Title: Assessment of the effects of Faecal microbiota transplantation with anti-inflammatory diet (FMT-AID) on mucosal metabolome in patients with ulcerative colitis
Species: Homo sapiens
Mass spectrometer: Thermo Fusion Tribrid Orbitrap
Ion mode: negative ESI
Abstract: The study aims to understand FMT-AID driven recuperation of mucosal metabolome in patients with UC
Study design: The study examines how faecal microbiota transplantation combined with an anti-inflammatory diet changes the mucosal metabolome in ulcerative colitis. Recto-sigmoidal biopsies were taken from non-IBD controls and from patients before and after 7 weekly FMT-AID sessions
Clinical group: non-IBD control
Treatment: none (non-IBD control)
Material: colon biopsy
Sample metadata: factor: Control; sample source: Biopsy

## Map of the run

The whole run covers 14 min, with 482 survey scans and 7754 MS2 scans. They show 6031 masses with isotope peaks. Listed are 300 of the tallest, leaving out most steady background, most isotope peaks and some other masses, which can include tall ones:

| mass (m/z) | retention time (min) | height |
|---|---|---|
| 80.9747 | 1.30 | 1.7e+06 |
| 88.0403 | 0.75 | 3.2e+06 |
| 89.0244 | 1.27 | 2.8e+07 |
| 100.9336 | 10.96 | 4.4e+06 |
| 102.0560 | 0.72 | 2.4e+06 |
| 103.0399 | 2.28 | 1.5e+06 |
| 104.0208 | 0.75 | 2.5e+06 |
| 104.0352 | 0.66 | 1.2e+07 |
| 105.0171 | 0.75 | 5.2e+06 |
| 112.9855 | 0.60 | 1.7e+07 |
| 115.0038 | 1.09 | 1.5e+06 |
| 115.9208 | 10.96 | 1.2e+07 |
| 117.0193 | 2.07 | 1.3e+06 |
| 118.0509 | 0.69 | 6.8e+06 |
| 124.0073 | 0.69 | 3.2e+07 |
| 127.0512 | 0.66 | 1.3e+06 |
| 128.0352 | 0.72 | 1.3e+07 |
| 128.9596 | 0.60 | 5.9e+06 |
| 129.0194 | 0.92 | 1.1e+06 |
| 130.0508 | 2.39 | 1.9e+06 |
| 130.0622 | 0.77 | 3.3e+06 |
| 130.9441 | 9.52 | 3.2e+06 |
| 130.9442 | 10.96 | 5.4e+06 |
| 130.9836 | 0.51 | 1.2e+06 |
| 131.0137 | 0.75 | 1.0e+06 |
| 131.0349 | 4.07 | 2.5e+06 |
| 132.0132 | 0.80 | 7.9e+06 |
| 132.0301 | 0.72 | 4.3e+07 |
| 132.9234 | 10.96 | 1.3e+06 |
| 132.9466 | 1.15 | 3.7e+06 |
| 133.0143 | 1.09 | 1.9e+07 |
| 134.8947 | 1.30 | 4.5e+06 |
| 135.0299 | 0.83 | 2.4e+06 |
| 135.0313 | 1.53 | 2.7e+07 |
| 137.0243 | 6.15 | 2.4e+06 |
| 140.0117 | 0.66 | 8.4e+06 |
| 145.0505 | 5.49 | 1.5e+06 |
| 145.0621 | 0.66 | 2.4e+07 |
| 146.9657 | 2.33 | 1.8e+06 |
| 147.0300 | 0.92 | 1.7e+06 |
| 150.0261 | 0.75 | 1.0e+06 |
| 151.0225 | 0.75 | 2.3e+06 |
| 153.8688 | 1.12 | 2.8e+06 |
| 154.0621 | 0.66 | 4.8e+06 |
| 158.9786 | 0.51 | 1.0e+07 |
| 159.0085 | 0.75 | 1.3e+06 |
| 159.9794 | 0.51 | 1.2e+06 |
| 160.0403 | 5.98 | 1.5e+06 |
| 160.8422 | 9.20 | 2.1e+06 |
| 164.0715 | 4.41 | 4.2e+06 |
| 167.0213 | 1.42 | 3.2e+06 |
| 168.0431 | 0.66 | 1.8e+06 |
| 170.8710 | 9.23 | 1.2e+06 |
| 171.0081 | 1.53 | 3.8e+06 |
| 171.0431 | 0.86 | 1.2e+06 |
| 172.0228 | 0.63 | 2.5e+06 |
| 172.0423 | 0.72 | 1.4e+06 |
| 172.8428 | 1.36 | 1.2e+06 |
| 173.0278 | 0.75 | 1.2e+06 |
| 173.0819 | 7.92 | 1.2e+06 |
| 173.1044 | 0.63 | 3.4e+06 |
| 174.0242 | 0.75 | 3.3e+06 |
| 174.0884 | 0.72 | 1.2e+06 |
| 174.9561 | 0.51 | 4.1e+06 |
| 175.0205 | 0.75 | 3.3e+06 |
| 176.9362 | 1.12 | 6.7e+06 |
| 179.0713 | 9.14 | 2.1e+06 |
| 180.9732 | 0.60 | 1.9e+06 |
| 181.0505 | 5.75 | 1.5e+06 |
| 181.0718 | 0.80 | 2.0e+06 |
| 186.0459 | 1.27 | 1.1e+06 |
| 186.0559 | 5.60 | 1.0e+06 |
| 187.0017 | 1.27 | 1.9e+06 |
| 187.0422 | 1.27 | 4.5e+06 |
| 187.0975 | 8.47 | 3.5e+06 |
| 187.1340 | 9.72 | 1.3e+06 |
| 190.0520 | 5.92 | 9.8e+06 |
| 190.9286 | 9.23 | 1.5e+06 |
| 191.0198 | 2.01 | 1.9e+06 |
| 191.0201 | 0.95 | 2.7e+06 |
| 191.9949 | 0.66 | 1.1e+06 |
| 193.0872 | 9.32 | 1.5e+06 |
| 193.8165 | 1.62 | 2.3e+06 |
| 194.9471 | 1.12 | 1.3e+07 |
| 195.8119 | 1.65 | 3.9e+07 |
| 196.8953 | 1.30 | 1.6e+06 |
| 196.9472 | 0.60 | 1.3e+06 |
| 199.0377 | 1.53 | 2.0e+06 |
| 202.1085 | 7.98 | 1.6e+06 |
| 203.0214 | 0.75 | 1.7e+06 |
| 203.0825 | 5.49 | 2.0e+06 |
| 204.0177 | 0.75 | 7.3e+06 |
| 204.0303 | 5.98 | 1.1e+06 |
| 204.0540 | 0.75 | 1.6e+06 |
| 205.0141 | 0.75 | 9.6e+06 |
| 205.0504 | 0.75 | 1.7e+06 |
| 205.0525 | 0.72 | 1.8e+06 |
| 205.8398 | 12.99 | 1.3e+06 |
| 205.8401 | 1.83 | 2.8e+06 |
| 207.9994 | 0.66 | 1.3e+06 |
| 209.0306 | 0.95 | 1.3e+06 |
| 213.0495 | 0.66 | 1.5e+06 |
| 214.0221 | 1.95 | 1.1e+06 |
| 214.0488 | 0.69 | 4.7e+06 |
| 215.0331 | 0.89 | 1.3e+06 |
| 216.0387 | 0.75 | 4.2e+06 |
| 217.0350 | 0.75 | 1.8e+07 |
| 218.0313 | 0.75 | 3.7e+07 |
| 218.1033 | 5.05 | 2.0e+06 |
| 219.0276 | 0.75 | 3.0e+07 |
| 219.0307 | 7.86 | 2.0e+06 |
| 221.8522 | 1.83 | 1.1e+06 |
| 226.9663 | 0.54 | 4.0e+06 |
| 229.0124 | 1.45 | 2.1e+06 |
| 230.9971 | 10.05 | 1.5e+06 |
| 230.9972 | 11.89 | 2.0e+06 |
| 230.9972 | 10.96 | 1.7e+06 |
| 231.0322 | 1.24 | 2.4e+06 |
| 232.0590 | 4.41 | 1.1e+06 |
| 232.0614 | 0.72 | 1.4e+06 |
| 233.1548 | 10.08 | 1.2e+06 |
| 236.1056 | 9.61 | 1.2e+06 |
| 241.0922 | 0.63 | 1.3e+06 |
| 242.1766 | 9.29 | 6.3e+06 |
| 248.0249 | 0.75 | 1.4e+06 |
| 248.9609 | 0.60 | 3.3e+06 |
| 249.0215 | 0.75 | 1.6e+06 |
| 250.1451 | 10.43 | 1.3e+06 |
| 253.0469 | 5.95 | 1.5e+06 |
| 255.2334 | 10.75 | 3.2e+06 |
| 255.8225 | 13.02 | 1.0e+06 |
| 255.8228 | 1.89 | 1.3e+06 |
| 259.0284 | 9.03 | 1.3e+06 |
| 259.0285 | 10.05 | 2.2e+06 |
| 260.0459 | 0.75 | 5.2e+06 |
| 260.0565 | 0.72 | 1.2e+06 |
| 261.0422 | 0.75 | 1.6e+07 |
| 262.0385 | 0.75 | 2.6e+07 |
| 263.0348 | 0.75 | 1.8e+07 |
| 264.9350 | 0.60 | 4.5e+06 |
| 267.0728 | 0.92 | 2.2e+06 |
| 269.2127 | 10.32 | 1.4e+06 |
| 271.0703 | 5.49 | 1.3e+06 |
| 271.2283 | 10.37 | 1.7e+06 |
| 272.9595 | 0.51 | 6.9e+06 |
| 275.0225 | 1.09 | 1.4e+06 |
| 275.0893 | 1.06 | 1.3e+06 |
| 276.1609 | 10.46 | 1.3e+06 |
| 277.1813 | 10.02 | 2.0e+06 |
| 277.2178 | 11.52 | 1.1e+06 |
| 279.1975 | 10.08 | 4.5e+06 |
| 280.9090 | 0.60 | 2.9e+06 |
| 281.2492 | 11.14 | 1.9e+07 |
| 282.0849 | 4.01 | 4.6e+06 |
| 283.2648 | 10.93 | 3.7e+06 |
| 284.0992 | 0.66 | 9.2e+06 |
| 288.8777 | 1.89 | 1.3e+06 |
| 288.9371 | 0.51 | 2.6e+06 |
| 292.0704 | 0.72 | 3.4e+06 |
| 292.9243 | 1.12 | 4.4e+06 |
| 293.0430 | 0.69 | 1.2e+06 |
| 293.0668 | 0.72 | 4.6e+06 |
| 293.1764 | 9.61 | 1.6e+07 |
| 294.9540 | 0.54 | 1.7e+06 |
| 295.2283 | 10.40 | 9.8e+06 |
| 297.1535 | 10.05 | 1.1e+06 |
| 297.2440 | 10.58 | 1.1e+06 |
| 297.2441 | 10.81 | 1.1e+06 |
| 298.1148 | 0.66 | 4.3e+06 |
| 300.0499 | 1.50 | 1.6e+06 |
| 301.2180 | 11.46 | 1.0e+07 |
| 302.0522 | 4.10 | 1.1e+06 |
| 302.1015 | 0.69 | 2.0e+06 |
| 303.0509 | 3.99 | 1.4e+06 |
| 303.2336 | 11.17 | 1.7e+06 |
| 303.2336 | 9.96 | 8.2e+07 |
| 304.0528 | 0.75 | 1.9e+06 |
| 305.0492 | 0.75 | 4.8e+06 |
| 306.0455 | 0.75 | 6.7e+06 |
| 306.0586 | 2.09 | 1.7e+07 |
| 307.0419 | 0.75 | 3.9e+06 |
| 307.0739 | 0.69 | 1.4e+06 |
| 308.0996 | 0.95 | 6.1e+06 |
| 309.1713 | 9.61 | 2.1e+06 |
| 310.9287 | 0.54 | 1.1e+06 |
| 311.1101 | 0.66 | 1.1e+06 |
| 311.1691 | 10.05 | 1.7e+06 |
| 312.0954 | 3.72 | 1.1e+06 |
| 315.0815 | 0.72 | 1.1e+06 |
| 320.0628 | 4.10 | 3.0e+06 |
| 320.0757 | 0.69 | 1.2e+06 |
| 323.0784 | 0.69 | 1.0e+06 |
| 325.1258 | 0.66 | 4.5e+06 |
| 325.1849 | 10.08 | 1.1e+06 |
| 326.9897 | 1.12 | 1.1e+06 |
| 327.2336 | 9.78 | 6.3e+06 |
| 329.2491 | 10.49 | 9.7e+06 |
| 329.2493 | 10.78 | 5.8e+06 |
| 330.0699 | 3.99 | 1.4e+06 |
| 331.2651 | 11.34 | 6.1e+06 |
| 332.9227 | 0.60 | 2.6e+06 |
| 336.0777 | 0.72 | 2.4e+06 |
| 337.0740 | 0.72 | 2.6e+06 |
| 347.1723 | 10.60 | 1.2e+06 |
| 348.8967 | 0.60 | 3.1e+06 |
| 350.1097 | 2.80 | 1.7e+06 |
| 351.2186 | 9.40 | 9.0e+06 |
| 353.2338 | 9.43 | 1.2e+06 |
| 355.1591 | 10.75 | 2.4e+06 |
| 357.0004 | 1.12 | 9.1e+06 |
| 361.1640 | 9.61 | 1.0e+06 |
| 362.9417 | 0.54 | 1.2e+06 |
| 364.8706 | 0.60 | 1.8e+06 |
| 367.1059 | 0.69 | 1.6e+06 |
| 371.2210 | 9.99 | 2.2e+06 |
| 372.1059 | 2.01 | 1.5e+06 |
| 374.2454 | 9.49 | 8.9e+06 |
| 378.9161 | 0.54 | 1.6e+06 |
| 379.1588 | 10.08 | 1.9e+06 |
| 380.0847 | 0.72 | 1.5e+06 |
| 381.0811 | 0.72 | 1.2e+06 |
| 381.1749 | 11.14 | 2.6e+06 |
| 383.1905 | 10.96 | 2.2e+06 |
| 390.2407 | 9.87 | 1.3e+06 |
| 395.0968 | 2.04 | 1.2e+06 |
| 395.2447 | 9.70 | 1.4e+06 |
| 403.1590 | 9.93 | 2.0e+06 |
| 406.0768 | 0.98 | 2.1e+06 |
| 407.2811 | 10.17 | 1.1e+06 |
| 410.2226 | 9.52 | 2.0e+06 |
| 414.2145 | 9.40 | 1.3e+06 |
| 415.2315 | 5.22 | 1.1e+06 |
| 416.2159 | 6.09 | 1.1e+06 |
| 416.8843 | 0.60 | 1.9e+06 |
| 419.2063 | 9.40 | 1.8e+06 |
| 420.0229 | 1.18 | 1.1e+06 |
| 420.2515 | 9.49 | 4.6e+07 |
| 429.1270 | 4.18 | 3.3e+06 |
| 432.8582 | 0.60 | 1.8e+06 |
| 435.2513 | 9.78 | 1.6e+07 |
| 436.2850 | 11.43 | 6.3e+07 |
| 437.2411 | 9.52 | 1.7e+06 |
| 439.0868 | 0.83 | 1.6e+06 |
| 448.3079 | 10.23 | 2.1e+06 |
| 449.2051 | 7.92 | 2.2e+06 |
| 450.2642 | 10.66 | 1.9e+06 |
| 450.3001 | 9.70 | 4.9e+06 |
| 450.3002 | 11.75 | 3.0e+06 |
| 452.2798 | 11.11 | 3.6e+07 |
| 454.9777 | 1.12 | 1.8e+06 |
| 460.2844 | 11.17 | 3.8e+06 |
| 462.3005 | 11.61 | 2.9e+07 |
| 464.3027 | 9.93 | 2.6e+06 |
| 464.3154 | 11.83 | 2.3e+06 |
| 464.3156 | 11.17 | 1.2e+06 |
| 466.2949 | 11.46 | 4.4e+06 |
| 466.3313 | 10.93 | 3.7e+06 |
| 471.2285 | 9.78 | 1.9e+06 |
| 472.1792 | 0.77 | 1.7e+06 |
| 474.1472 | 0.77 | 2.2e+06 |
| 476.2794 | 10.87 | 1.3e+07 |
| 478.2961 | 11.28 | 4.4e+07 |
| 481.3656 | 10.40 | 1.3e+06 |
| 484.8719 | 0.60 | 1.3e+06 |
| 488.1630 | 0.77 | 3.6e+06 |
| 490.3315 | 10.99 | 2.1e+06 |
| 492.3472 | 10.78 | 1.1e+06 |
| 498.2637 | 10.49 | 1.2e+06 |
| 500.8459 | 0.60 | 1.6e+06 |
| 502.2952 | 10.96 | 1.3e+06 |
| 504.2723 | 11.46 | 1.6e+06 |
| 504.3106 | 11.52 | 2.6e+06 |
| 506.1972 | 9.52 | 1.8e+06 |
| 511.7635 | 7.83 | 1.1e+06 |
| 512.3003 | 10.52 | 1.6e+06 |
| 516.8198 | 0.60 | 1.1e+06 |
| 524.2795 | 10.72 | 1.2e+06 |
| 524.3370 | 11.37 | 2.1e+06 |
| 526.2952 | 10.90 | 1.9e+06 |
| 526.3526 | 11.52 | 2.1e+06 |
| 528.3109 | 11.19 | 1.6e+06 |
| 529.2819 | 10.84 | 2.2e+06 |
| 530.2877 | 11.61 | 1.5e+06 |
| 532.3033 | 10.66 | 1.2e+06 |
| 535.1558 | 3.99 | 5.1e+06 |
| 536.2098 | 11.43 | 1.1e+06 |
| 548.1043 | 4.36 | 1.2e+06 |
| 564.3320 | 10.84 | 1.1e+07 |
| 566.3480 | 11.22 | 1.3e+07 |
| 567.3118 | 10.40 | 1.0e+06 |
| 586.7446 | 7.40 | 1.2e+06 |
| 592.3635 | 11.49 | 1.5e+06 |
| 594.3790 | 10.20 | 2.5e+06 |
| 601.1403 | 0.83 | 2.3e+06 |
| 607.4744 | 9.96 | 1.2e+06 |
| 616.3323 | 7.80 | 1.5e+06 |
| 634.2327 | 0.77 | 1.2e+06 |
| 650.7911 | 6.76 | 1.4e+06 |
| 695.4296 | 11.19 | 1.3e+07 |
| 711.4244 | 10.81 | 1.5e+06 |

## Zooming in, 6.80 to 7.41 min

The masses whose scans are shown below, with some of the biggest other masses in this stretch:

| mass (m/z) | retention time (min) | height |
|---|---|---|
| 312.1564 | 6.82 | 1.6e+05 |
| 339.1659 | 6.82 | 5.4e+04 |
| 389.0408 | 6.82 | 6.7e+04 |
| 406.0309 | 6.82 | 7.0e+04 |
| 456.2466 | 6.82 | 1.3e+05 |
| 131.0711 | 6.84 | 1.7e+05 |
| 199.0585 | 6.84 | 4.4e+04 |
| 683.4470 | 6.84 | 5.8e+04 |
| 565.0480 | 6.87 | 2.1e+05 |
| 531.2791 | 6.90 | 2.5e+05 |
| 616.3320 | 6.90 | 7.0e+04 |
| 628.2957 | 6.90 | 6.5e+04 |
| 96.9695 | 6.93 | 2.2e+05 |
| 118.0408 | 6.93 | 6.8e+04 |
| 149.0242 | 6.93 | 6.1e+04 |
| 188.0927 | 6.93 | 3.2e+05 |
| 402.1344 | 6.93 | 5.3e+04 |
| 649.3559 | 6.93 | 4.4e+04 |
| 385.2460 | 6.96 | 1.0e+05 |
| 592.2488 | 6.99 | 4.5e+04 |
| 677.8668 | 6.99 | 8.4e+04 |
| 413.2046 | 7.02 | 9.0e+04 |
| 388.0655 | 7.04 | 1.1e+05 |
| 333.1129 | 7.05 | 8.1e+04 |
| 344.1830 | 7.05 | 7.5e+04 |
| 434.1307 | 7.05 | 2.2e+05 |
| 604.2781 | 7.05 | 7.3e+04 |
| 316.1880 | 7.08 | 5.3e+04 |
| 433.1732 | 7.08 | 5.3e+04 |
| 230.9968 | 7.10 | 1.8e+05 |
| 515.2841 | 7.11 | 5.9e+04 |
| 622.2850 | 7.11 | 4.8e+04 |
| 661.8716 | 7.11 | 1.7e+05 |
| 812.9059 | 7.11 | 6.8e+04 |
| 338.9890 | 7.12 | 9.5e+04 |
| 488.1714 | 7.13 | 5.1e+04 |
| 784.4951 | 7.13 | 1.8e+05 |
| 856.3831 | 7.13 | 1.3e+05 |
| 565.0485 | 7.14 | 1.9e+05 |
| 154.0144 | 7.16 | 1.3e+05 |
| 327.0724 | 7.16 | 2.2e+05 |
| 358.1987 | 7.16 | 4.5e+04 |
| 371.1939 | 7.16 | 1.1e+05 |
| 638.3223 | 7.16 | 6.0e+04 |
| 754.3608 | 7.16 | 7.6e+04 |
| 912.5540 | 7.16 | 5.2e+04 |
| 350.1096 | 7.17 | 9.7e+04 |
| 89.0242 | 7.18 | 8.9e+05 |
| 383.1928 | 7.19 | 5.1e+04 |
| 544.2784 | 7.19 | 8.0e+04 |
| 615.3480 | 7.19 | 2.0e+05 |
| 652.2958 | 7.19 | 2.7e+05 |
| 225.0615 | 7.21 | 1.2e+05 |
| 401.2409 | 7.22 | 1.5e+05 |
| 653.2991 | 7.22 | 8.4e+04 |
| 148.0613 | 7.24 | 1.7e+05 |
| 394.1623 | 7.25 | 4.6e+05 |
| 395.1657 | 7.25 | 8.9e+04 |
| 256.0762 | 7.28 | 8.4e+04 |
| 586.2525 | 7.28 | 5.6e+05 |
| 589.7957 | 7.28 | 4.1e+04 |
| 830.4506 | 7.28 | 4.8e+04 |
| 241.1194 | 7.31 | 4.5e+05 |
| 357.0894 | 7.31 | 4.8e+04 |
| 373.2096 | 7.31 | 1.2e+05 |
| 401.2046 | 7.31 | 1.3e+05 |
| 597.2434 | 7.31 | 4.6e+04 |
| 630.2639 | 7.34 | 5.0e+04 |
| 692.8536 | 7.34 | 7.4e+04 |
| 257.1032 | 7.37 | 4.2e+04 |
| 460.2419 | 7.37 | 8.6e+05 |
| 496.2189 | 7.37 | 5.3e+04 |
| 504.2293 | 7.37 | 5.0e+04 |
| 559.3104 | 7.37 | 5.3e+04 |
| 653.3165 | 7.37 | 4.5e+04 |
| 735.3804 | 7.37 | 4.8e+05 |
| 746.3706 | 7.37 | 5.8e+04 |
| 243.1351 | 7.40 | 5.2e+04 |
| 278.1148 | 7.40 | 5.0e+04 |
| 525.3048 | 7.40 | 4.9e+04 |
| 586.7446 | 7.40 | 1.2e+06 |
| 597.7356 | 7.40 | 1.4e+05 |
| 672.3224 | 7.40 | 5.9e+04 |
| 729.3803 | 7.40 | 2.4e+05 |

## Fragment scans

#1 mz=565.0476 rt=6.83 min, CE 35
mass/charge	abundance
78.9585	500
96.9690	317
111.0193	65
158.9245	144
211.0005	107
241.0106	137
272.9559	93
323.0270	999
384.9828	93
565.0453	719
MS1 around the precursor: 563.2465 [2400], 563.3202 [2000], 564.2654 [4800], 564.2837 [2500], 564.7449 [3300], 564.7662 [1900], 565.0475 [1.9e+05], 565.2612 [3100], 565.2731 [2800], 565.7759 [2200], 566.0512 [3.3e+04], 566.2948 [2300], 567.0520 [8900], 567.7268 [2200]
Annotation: Neutral formula C15H24N2O17P2 ([M-H]-); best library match Uridine diphosphate glucose, SMILES O=c1nc(O)ccn1C1OC(COP(=O)(O)OP(=O)(O)OC2OC(CO)C(O)C(O)C2O)C(O)C1O. A positional isomer or stereoisomer could give the same spectrum. Class: Nucleosides, nucleotides, and analogues > Pyrimidine nucleotides.
Peak formulas, by exact mass:
78.9585 O3P-
96.9690 H2O4P-
111.0193 C4H3N2O2-
211.0005 C5H8O7P-
241.0106 C6H10O8P-
323.0270 C9H12N2O9P-
384.9828 C9H11N2O11P2-
565.0453 C15H23N2O17P2- precursor

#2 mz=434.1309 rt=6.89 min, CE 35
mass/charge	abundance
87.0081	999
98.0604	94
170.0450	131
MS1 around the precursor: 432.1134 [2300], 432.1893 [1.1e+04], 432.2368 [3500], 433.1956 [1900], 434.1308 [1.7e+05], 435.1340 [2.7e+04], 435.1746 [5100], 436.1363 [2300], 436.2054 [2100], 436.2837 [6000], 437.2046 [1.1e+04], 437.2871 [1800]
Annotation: Best ion formula, uncertain: C17H24NO12-.
Peak formulas, by exact mass:
87.0081 C3H3O3-
98.0604 C5H8NO-
170.0450 C7H8NO4-
Candidates for C17H25NO12 [M-H]-, with the chance of each:
CC(=O)NC1C(O)CC(O)(C(=O)O)OC1C(OC(C)=O)C(COC(C)=O)OC(C)=O: 0.33
none of these: 0.67

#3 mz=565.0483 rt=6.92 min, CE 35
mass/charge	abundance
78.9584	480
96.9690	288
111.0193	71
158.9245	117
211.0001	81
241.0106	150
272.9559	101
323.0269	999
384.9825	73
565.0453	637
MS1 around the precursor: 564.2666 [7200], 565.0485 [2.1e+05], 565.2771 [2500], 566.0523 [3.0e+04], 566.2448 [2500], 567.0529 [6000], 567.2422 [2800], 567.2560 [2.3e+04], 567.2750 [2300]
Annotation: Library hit: Uridine diphosphate glucose; C15H24N2O17P2; [M-H]-; O=c1nc(O)ccn1C1OC(COP(=O)(O)OP(=O)(O)OC2OC(CO)C(O)C(O)C2O)C(O)C1O. Stereochemistry is not determined. Compound class: Nucleosides, nucleotides, and analogues > Pyrimidine nucleotides.
Peak formulas, by exact mass:
78.9584 O3P-
96.9690 H2O4P-
111.0193 C4H3N2O2-
211.0001 C5H8O7P-
241.0106 C6H10O8P-
323.0269 C9H12N2O9P-
384.9825 C9H11N2O11P2-
565.0453 C15H23N2O17P2- precursor

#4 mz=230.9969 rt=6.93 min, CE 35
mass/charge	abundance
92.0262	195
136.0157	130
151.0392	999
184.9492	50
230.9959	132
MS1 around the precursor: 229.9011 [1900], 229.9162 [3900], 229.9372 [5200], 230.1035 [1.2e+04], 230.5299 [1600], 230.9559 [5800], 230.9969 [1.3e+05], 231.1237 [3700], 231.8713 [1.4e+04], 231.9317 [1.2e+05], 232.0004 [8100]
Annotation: Ion C8H7O6S-, likely [M-H]- of C8H8O6S; structure open.
Peak formulas, by exact mass:
92.0262 C6H4O-•
136.0157 C7H4O3-•
151.0392 C8H7O3- loss of SO3
230.9959 C8H7O6S- precursor
Candidates for C8H8O6S [M-H]-, with the chance of each:
methyl-4-hydroxybenzoate O-sulfate, COC(=O)c1ccc(OS(=O)(=O)O)cc1: 0.49
Vanillin-4-sulfate, COc1cc(C=O)ccc1OS(=O)(=O)O: 0.04
COC(=O)c1cccc(OS(=O)(=O)O)c1 (in silico): 0.03
none of these: 0.44

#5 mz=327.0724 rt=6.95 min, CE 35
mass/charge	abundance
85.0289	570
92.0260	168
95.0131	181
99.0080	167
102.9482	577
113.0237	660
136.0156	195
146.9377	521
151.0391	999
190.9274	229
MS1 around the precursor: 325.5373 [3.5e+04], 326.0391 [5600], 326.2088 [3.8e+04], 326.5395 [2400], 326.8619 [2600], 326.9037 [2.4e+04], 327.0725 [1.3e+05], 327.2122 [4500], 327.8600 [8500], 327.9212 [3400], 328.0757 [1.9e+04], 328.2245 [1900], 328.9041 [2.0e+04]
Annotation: Ion C14H15O9-, likely [M-H]- of C14H16O9; structure open. Class: Organooxygen compounds.
Peak formulas, by exact mass:
85.0289 C4H5O2-
92.0260 C6H4O-•
95.0131 C5H3O2-
99.0080 C4H3O3-
113.0237 C5H5O3-
136.0156 C7H4O3-•
151.0391 C8H7O3-
Candidates for C14H16O9 [M-H]-, with the chance of each:
COC(=O)c1ccc(OC2OC(C(=O)O)C(O)C(O)C2O)cc1 (in silico): 0.15
COC(=O)c1cccc(OC2OC(C(=O)O)C(O)C(O)C2O)c1 (in silico): 0.05
none of these: 0.80

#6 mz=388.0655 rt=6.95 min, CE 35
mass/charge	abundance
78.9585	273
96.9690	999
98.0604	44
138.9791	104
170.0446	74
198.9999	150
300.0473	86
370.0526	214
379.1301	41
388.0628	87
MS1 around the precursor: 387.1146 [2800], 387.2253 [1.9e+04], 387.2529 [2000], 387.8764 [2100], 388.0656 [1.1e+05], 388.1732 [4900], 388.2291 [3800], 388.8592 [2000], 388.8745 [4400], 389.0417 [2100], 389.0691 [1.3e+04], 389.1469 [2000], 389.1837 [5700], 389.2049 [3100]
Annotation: The ion is C11H19NO12P-. Class: Organooxygen compounds.
Peak formulas, by exact mass:
78.9585 O3P-
96.9690 H2O4P-
98.0604 C5H8NO-
138.9791 C2H4O5P-
170.0446 C7H8NO4-
198.9999 C4H8O7P-
300.0473 C8H15NO9P- loss of C3H4O3
370.0526 C11H17NO11P- loss of H2O
388.0628 C11H19NO12P- precursor

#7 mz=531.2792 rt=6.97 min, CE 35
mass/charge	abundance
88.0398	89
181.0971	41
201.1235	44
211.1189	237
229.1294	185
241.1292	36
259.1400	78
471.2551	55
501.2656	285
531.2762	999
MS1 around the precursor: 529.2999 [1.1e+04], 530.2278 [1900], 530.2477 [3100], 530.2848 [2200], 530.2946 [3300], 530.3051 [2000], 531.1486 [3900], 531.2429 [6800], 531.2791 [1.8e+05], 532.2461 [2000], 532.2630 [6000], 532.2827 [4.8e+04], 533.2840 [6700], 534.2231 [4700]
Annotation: The ion is C22H39N6O9-.
Peak formulas, by exact mass:
88.0398 C3H6NO2-
181.0971 C9H13N2O2-
201.1235 C9H17N2O3-
211.1189 C9H15N4O2-
229.1294 C9H17N4O3-
241.1292 C10H17N4O3-
259.1400 C10H19N4O4-
471.2551 C20H35N6O7- loss of C2H4O2
501.2656 C21H37N6O8- loss of CH2O
531.2762 C22H39N6O9- precursor

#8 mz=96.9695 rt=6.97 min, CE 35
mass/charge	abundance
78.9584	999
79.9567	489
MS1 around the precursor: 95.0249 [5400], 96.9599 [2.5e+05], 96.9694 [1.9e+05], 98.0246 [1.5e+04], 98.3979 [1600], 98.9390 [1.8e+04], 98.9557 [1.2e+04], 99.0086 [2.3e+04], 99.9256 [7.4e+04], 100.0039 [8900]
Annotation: The ion is H2O4P-. Possibly formed in the source.
Peak formulas, by exact mass:
78.9584 O3P- loss of H2O

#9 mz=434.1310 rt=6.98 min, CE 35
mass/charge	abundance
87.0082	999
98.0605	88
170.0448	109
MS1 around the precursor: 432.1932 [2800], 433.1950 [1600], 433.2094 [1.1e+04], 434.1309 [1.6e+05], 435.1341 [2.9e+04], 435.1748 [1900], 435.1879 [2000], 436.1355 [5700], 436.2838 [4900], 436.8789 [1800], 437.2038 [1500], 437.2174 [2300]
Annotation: Best ion formula, uncertain: C17H24NO12-.
Peak formulas, by exact mass:
87.0082 C3H3O3-
98.0605 C5H8NO-
170.0448 C7H8NO4-
Candidates for C17H25NO12 [M-H]-, with the chance of each:
CC(=O)NC1C(O)CC(O)(C(=O)O)OC1C(OC(C)=O)C(COC(C)=O)OC(C)=O: 0.33
none of these: 0.67

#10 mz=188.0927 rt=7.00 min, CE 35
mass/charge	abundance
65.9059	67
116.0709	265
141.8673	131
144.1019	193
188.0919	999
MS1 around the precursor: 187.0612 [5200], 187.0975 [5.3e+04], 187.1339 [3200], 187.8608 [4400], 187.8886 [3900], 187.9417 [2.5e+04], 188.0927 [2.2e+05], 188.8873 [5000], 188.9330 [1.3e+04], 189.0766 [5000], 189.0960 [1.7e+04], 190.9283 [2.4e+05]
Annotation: Ion C8H14NO4-, likely [M-H]- of C8H15NO4; structure open. Class: Carboxylic acids and derivatives.
Peak formulas, by exact mass:
116.0709 C5H10NO2- loss of C3H4O2
144.1019 C7H14NO2- loss of CO2
188.0919 C8H14NO4- precursor
Candidates for C8H15NO4 [M-H]-, with the chance of each:
1-carboxyethylvaline, CC(NC(C(=O)O)C(C)C)C(=O)O: 0.07
N-Lactoyl-valine (N-Lac-Val), CC(O)C(=O)NC(C(=O)O)C(C)C: 0.06
none of these: 0.87

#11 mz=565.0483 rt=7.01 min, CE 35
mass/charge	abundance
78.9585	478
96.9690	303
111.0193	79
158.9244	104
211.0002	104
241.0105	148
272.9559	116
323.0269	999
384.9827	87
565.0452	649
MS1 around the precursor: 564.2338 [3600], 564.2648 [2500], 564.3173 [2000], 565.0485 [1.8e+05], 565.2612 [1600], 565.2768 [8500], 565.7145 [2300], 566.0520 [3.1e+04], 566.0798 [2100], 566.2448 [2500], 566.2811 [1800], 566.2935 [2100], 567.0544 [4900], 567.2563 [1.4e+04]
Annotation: [M-H]- of Uridine diphosphate glucose (C15H24N2O17P2); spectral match. O=c1nc(O)ccn1C1OC(COP(=O)(O)OP(=O)(O)OC2OC(CO)C(O)C(O)C2O)C(O)C1O Regioisomers cannot be ruled out by MS2. Belongs to Pyrimidine nucleotides.
Peak formulas, by exact mass:
78.9585 O3P-
96.9690 H2O4P-
111.0193 C4H3N2O2-
211.0002 C5H8O7P-
241.0105 C6H10O8P-
323.0269 C9H12N2O9P-
384.9827 C9H11N2O11P2-
565.0452 C15H23N2O17P2- precursor

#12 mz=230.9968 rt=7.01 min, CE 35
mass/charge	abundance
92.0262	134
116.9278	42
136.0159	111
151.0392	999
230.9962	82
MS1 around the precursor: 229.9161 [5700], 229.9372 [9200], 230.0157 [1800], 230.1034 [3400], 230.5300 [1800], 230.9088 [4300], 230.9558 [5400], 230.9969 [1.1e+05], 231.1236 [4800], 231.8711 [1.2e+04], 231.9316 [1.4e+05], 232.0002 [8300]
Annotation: Ion C8H7O6S-, likely [M-H]- of C8H8O6S; structure open.
Peak formulas, by exact mass:
92.0262 C6H4O-•
136.0159 C7H4O3-•
151.0392 C8H7O3- loss of SO3
230.9962 C8H7O6S- precursor
Candidates for C8H8O6S [M-H]-, with the chance of each:
methyl-4-hydroxybenzoate O-sulfate, COC(=O)c1ccc(OS(=O)(=O)O)cc1: 0.49
Vanillin-4-sulfate, COc1cc(C=O)ccc1OS(=O)(=O)O: 0.04
COC(=O)c1cccc(OS(=O)(=O)O)c1 (in silico): 0.03
none of these: 0.44

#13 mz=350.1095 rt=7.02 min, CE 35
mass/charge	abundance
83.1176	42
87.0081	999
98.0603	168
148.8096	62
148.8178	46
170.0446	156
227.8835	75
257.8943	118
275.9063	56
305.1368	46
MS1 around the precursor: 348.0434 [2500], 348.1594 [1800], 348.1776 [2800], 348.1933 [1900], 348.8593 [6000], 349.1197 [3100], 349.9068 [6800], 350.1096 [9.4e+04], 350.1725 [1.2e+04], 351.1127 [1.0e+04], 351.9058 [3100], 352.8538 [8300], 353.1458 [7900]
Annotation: Ion C13H20NO10-, likely [M-H]- of C13H21NO10; structure open. Class: Organooxygen compounds.
Peak formulas, by exact mass:
87.0081 C3H3O3-
98.0603 C5H8NO-
170.0446 C7H8NO4-
Candidates for C13H21NO10 [M-H]-, with the chance of each:
N-Acetyl-9-O-acetylneuraminic acid, CC(=O)NC1C(O)CC(O)(C(=O)O)OC1C(O)C(O)COC(C)=O: 0.49
7-O-Acetyl-N-acetylneuraminic acid, CC(=O)NC1C(O)CC(O)(C(=O)O)OC1C(OC(C)=O)C(O)CO: 0.11
CC(=O)NC1C(OC(C)=O)CC(O)(C(=O)O)OC1C(O)C(O)CO: 0.06
CC(=O)NC1C(O)CC(O)(C(=O)O)OC1C(O)C(CO)OC(C)=O: 0.04
none of these: 0.30

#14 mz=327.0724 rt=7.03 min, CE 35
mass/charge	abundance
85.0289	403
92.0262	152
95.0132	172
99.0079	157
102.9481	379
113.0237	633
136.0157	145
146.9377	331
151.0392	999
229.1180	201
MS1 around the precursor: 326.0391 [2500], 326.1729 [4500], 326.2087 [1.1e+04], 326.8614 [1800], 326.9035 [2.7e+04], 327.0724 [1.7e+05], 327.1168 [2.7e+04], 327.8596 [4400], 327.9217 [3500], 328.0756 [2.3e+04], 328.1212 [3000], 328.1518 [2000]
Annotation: Ion C14H15O9-, likely [M-H]- of C14H16O9; structure open. Class: Organooxygen compounds.
Peak formulas, by exact mass:
85.0289 C4H5O2-
92.0262 C6H4O-•
95.0132 C5H3O2-
99.0079 C4H3O3-
113.0237 C5H5O3-
136.0157 C7H4O3-•
151.0392 C8H7O3-
Candidates for C14H16O9 [M-H]-, with the chance of each:
COC(=O)c1ccc(OC2OC(C(=O)O)C(O)C(O)C2O)cc1 (in silico): 0.15
COC(=O)c1cccc(OC2OC(C(=O)O)C(O)C(O)C2O)c1 (in silico): 0.05
none of these: 0.80

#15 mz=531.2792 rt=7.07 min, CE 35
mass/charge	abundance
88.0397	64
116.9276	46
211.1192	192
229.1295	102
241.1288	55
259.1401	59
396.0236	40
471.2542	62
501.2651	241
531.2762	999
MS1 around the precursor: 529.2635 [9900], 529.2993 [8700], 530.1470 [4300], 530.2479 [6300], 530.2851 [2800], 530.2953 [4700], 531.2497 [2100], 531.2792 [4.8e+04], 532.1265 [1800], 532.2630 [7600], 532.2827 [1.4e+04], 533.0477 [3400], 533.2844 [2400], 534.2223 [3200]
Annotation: The ion is C22H39N6O9-.
Peak formulas, by exact mass:
88.0397 C3H6NO2-
211.1192 C9H15N4O2-
229.1295 C9H17N4O3-
259.1401 C10H19N4O4-
471.2542 C20H35N6O7- loss of C2H4O2
501.2651 C21H37N6O8- loss of CH2O
531.2762 C22H39N6O9- precursor

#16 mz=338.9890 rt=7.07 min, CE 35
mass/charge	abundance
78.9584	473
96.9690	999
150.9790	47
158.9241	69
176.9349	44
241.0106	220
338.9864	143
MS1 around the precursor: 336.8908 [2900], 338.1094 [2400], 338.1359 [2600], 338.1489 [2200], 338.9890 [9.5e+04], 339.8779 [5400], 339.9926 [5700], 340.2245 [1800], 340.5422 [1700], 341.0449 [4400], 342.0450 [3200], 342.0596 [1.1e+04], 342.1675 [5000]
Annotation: The ion is C6H13O12P2-. Class: Organooxygen compounds.
Peak formulas, by exact mass:
78.9584 O3P-
96.9690 H2O4P-
150.9790 C3H4O5P-
241.0106 C6H10O8P- loss of H3PO4
338.9864 C6H13O12P2- precursor

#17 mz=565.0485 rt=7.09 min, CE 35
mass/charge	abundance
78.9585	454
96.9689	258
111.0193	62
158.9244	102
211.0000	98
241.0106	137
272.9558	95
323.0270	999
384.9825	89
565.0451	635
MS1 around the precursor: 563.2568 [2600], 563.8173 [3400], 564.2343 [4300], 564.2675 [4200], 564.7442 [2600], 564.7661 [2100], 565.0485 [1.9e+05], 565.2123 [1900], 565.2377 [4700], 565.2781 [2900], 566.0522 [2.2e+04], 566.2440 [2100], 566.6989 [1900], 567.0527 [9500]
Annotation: Level 2: Uridine diphosphate glucose | C15H24N2O17P2 | [M-H]- | O=c1nc(O)ccn1C1OC(COP(=O)(O)OP(=O)(O)OC2OC(CO)C(O)C(O)C2O)C(O)C1O Regioisomers cannot be ruled out by MS2. Class: Pyrimidine nucleotides.
Peak formulas, by exact mass:
78.9585 O3P-
96.9689 H2O4P-
111.0193 C4H3N2O2-
211.0000 C5H8O7P-
241.0106 C6H10O8P-
323.0270 C9H12N2O9P-
384.9825 C9H11N2O11P2-
565.0451 C15H23N2O17P2- precursor

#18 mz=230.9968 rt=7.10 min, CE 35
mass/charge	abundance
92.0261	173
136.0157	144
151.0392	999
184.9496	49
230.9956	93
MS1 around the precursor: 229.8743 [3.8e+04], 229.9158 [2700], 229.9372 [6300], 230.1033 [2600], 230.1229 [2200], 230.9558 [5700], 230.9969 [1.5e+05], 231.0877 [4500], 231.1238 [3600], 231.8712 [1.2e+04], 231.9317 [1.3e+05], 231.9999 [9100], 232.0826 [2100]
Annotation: Ion C8H7O6S-, likely [M-H]- of C8H8O6S; structure open.
Peak formulas, by exact mass:
92.0261 C6H4O-•
136.0157 C7H4O3-•
151.0392 C8H7O3- loss of SO3
230.9956 C8H7O6S- precursor
Candidates for C8H8O6S [M-H]-, with the chance of each:
methyl-4-hydroxybenzoate O-sulfate, COC(=O)c1ccc(OS(=O)(=O)O)cc1: 0.49
Vanillin-4-sulfate, COc1cc(C=O)ccc1OS(=O)(=O)O: 0.04
COC(=O)c1cccc(OS(=O)(=O)O)c1 (in silico): 0.03
none of these: 0.44

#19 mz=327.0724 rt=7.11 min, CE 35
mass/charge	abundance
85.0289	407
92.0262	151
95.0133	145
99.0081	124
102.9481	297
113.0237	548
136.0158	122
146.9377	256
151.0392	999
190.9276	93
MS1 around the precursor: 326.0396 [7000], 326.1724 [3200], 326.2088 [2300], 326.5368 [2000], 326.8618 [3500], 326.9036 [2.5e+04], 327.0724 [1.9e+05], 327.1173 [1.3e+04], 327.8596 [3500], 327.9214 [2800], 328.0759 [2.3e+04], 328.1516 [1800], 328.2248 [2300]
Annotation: Ion C14H15O9-, likely [M-H]- of C14H16O9; structure open. Class: Organooxygen compounds.
Peak formulas, by exact mass:
85.0289 C4H5O2-
92.0262 C6H4O-•
95.0133 C5H3O2-
99.0081 C4H3O3-
113.0237 C5H5O3-
136.0158 C7H4O3-•
151.0392 C8H7O3-
Candidates for C14H16O9 [M-H]-, with the chance of each:
COC(=O)c1ccc(OC2OC(C(=O)O)C(O)C(O)C2O)cc1 (in silico): 0.15
COC(=O)c1cccc(OC2OC(C(=O)O)C(O)C(O)C2O)c1 (in silico): 0.05
none of these: 0.80

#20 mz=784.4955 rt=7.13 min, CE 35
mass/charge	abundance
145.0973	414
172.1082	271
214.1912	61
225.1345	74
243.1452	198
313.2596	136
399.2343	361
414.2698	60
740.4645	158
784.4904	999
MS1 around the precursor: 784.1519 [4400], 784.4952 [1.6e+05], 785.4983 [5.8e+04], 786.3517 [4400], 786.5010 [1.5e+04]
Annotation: No confident formula. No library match.

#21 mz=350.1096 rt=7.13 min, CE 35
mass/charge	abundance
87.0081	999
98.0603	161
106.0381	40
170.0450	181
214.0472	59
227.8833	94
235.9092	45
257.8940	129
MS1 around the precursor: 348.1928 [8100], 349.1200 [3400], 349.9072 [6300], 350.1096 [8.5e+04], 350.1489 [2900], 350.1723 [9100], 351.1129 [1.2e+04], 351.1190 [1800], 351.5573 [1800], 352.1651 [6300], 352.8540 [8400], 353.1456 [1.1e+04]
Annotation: Ion C13H20NO10-, likely [M-H]- of C13H21NO10; structure open. Class: Organooxygen compounds.
Peak formulas, by exact mass:
87.0081 C3H3O3-
98.0603 C5H8NO-
170.0450 C7H8NO4-
Candidates for C13H21NO10 [M-H]-, with the chance of each:
N-Acetyl-9-O-acetylneuraminic acid, CC(=O)NC1C(O)CC(O)(C(=O)O)OC1C(O)C(O)COC(C)=O: 0.49
7-O-Acetyl-N-acetylneuraminic acid, CC(=O)NC1C(O)CC(O)(C(=O)O)OC1C(OC(C)=O)C(O)CO: 0.11
CC(=O)NC1C(OC(C)=O)CC(O)(C(=O)O)OC1C(O)C(O)CO: 0.06
CC(=O)NC1C(O)CC(O)(C(=O)O)OC1C(O)C(CO)OC(C)=O: 0.04
none of these: 0.30

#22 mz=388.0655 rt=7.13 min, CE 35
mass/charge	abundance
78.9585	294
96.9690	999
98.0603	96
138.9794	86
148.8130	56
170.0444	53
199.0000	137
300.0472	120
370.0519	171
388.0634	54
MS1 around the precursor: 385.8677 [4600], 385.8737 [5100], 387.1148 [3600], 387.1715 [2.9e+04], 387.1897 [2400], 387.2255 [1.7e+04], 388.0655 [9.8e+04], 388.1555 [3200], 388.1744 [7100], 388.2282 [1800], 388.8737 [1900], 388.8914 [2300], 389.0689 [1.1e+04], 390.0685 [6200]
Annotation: The ion is C11H19NO12P-. Class: Organooxygen compounds.
Peak formulas, by exact mass:
78.9585 O3P-
96.9690 H2O4P-
98.0603 C5H8NO-
138.9794 C2H4O5P-
170.0444 C7H8NO4-
199.0000 C4H8O7P-
300.0472 C8H15NO9P- loss of C3H4O3
370.0519 C11H17NO11P- loss of H2O
388.0634 C11H19NO12P- precursor

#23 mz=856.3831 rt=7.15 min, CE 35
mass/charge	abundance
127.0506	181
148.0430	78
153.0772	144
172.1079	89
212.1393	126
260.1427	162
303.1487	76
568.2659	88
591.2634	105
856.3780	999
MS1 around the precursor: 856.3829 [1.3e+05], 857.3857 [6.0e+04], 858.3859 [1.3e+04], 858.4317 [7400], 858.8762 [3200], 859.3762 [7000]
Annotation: No confident formula. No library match.

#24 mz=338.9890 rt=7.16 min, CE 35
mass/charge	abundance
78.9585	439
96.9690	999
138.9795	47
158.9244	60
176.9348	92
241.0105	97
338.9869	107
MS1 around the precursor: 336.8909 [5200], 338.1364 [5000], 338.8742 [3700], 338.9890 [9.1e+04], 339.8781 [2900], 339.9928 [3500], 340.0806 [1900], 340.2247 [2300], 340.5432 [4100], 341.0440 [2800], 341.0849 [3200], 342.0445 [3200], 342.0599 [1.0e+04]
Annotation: Ion C6H13O12P2-, likely [M-H]- of C6H14O12P2; structure open. Class: Organooxygen compounds.
Peak formulas, by exact mass:
78.9585 O3P-
96.9690 H2O4P-
138.9795 C2H4O5P-
241.0105 C6H10O8P- loss of H3PO4
338.9869 C6H13O12P2- precursor

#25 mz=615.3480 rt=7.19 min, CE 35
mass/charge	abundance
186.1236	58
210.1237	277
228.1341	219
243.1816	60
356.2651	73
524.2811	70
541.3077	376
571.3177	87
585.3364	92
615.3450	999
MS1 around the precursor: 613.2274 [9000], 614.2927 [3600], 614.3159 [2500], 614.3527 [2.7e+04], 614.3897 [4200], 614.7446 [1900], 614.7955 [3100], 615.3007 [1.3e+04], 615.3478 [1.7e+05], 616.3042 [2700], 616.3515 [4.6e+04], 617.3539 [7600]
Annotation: The ion is C26H47N8O9-. Class: Carboxylic acids and derivatives.
Peak formulas, by exact mass:
186.1236 C8H16N3O2-
210.1237 C10H16N3O2-
228.1341 C10H18N3O3-
243.1816 C11H23N4O2-
356.2651 C17H34N5O3-
524.2811 C23H38N7O7- loss of C3H9NO2
541.3077 C23H41N8O7- loss of C3H6O2
571.3177 C24H43N8O8- loss of C2H4O
615.3450 C26H47N8O9- precursor

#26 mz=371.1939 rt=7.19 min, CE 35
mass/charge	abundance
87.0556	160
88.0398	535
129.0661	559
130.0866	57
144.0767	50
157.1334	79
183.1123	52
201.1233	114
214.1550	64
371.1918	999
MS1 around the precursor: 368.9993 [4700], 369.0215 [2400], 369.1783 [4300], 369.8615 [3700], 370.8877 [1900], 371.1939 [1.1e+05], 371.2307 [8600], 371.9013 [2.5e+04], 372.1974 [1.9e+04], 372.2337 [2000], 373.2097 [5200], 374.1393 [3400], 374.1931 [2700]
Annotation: Ion C16H27N4O6-, likely [M-H]- of C16H28N4O6; structure open. Class: Polypeptides.
Peak formulas, by exact mass:
87.0556 C3H7N2O-
88.0398 C3H6NO2-
129.0661 C5H9N2O2-
130.0866 C6H12NO2-
144.0767 C5H10N3O2-
157.1334 C8H17N2O-
183.1123 C9H15N2O2-
201.1233 C9H17N2O3-
214.1550 C10H20N3O2-
371.1918 C16H27N4O6- precursor

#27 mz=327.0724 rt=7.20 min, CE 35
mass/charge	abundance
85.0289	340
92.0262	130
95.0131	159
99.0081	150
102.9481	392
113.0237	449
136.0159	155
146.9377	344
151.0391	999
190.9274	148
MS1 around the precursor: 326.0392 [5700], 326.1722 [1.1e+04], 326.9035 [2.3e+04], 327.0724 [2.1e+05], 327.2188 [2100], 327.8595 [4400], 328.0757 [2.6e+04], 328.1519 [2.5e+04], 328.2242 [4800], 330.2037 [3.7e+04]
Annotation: Ion C14H15O9-, likely [M-H]- of C14H16O9; structure open. Class: Organooxygen compounds.
Peak formulas, by exact mass:
85.0289 C4H5O2-
92.0262 C6H4O-•
95.0131 C5H3O2-
99.0081 C4H3O3-
113.0237 C5H5O3-
136.0159 C7H4O3-•
151.0391 C8H7O3-
Candidates for C14H16O9 [M-H]-, with the chance of each:
COC(=O)c1ccc(OC2OC(C(=O)O)C(O)C(O)C2O)cc1 (in silico): 0.15
COC(=O)c1cccc(OC2OC(C(=O)O)C(O)C(O)C2O)c1 (in silico): 0.05
none of these: 0.80

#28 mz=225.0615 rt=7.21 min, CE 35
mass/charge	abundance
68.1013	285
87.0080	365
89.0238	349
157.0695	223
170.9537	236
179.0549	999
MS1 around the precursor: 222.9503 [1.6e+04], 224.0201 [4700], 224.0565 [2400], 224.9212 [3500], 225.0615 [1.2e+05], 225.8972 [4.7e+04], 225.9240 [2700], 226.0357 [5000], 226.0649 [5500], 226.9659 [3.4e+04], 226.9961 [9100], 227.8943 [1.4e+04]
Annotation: The ion is C7H13O8-.
Peak formulas, by exact mass:
87.0080 C3H3O3-
89.0238 C3H5O3-
179.0549 C6H11O6- loss of CH2O2

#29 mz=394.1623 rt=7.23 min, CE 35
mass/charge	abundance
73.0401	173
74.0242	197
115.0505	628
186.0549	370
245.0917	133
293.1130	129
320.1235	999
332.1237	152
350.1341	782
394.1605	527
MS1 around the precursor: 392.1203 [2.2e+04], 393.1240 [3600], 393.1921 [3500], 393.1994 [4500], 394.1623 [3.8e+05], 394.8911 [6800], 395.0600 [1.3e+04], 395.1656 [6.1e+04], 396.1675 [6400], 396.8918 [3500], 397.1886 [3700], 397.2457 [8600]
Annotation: The ion is C18H24N3O7-. Class: Polypeptides.
Peak formulas, by exact mass:
73.0401 C2H5N2O-
74.0242 C2H4NO2-
115.0505 C4H7N2O2-
186.0549 C11H8NO2-
245.0917 C13H13N2O3-
293.1130 C14H17N2O5-
320.1235 C15H18N3O5- loss of C3H6O2
332.1237 C16H18N3O5- loss of C2H6O2
350.1341 C16H20N3O6- loss of C2H4O
394.1605 C18H24N3O7- precursor

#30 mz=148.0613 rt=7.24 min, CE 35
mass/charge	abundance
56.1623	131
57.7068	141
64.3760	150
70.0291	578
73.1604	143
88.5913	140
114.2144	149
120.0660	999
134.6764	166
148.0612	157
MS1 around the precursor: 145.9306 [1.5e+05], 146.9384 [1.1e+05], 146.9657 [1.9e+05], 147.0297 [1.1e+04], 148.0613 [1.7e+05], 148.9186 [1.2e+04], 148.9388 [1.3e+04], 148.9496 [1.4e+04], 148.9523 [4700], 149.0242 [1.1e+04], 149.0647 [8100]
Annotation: Best ion formula, uncertain: C5H10NO4-.
Peak formulas, by exact mass:
70.0291 C3H4NO- loss of C2H6O3
120.0660 C4H10NO3- loss of CO
148.0612 C5H10NO4- precursor
Candidates for C5H11NO4 [M-H]-, with the chance of each:
N-[1,3-dihydroxy-2-(hydroxymethyl)propan-2-yl]formamide, O=CNC(CO)(CO)CO: 0.14
N-(2,3,4-trihydroxybutyl)formamide, O=CNCC(O)C(O)CO: 0.04
none of these: 0.82

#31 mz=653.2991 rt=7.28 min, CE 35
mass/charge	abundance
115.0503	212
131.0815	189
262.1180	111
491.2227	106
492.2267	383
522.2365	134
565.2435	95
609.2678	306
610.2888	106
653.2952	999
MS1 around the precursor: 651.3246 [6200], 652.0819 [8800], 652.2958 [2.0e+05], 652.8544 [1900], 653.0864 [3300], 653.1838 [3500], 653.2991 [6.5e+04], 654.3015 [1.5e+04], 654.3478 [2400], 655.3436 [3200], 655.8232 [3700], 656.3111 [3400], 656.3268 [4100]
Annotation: Precursor loses HNCO to 610.2888. Tentative formulas, best first: C37H41N4O7-, score 0.11. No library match.

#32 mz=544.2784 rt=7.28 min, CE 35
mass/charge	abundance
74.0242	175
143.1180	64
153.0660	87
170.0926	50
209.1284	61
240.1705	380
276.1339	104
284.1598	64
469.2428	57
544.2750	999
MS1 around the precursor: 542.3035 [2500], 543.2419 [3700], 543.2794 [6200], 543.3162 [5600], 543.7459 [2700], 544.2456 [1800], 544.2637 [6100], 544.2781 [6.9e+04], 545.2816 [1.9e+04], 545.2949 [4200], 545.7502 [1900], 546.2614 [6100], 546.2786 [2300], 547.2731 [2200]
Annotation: Precursor loses C2H5NO2 to 469.2428. No confident formula. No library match.

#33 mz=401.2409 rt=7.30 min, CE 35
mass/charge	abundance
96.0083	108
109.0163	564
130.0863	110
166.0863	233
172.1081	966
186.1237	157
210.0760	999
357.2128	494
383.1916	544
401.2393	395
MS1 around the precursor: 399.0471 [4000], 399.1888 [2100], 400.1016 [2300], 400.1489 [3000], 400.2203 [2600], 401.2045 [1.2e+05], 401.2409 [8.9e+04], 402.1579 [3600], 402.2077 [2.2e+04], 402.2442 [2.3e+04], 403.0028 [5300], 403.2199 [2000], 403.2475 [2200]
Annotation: No confident formula. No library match. The spectrum may be mixed.

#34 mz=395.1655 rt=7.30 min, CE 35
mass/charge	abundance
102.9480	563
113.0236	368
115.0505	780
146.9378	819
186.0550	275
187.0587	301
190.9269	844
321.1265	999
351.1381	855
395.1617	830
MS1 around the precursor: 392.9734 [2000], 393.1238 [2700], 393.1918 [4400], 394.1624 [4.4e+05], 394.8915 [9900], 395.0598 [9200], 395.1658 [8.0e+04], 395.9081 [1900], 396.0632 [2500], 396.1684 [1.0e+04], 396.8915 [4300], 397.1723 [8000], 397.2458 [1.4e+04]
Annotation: The ion is C18H24N3O7-. The selected precursor is its M+1 isotope peak.

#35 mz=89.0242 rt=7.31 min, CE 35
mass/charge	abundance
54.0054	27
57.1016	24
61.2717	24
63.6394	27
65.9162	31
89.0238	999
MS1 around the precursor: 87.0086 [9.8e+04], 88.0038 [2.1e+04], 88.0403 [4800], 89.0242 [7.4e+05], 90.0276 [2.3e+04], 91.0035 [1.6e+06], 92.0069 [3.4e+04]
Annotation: The ion is C3H5O3-. A better scan would help confirm this.

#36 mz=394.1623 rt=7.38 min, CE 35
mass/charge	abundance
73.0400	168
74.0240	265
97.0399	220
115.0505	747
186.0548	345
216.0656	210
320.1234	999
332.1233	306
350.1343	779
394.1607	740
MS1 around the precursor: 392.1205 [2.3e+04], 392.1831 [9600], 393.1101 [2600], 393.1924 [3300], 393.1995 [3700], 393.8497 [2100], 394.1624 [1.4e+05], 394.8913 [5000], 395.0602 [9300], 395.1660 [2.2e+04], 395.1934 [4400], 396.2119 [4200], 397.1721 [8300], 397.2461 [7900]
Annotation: The ion is C18H24N3O7-. Class: Polypeptides.
Peak formulas, by exact mass:
73.0400 C2H5N2O-
74.0240 C2H4NO2-
97.0399 C4H5N2O-
115.0505 C4H7N2O2-
186.0548 C11H8NO2-
216.0656 C12H10NO3-
320.1234 C15H18N3O5- loss of C3H6O2
332.1233 C16H18N3O5- loss of C2H6O2
350.1343 C16H20N3O6- loss of C2H4O
394.1607 C18H24N3O7- precursor

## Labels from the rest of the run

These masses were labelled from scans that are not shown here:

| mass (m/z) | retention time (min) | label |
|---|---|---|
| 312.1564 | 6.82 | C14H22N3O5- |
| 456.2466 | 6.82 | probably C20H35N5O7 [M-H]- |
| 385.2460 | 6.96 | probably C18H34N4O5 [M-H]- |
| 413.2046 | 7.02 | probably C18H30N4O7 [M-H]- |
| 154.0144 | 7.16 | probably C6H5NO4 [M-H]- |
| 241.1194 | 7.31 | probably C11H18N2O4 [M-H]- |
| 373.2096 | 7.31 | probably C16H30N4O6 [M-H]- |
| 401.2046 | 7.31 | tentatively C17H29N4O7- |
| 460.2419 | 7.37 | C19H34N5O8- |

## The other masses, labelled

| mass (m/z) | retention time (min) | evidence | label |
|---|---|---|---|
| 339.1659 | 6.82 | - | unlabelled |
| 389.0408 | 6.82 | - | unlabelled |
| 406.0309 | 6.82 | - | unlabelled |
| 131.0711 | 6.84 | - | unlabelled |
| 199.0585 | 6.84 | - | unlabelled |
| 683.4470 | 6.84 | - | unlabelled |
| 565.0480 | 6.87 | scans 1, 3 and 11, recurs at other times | putatively Uridine diphosphate glucose or an isomer, C15H24N2O17P2 [M-H]- (perhaps background, or a peak's tail) |
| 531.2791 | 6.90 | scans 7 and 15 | C22H39N6O9- |
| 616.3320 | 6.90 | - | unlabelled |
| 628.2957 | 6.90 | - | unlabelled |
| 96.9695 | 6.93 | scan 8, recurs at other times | probably H2O4P- (perhaps background, or a peak's tail) |
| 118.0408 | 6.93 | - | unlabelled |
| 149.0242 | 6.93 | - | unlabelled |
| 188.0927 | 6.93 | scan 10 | probably C8H15NO4 [M-H]- |
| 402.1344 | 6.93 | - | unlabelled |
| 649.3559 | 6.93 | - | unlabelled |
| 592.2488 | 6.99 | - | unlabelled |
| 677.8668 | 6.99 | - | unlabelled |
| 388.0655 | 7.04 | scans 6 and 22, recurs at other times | C11H19NO12P- (perhaps background, or a peak's tail) |
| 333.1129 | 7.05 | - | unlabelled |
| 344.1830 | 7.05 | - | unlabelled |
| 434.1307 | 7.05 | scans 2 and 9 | tentatively C17H24NO12- |
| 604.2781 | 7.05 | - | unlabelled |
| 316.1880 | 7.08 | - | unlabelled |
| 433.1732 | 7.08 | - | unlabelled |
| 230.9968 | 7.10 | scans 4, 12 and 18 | probably C8H8O6S [M-H]- |
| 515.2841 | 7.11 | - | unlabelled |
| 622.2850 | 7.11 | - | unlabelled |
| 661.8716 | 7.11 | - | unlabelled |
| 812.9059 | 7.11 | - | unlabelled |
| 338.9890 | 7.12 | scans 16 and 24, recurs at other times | probably C6H14O12P2 [M-H]- (perhaps background, or a peak's tail) |
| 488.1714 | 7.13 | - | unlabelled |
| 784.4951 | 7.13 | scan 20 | unlabelled |
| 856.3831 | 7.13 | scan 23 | unlabelled |
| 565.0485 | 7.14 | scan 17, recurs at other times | putatively Uridine diphosphate glucose or an isomer, C15H24N2O17P2 [M-H]- (perhaps background, or a peak's tail) |
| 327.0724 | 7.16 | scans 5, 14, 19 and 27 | probably C14H16O9 [M-H]- |
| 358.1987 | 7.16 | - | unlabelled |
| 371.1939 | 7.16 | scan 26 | probably C16H28N4O6 [M-H]- |
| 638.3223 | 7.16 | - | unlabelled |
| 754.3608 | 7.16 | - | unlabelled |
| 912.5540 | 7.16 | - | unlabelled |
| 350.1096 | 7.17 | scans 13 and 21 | probably C13H21NO10 [M-H]- |
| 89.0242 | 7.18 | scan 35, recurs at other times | probably C3H5O3- (perhaps background, or a peak's tail) |
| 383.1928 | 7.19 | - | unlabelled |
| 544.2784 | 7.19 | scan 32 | unlabelled |
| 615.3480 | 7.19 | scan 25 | C26H47N8O9- |
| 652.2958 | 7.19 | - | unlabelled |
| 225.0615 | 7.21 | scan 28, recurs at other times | C7H13O8- (perhaps background, or a peak's tail) |
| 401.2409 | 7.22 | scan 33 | unlabelled |
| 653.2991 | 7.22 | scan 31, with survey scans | probably an isotope peak of 652.2958 |
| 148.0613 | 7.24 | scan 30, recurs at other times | tentatively C5H10NO4- (perhaps background, or a peak's tail) |
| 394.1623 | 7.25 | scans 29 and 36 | C18H24N3O7- |
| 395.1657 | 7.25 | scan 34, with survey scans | probably an isotope peak of 394.1623 |
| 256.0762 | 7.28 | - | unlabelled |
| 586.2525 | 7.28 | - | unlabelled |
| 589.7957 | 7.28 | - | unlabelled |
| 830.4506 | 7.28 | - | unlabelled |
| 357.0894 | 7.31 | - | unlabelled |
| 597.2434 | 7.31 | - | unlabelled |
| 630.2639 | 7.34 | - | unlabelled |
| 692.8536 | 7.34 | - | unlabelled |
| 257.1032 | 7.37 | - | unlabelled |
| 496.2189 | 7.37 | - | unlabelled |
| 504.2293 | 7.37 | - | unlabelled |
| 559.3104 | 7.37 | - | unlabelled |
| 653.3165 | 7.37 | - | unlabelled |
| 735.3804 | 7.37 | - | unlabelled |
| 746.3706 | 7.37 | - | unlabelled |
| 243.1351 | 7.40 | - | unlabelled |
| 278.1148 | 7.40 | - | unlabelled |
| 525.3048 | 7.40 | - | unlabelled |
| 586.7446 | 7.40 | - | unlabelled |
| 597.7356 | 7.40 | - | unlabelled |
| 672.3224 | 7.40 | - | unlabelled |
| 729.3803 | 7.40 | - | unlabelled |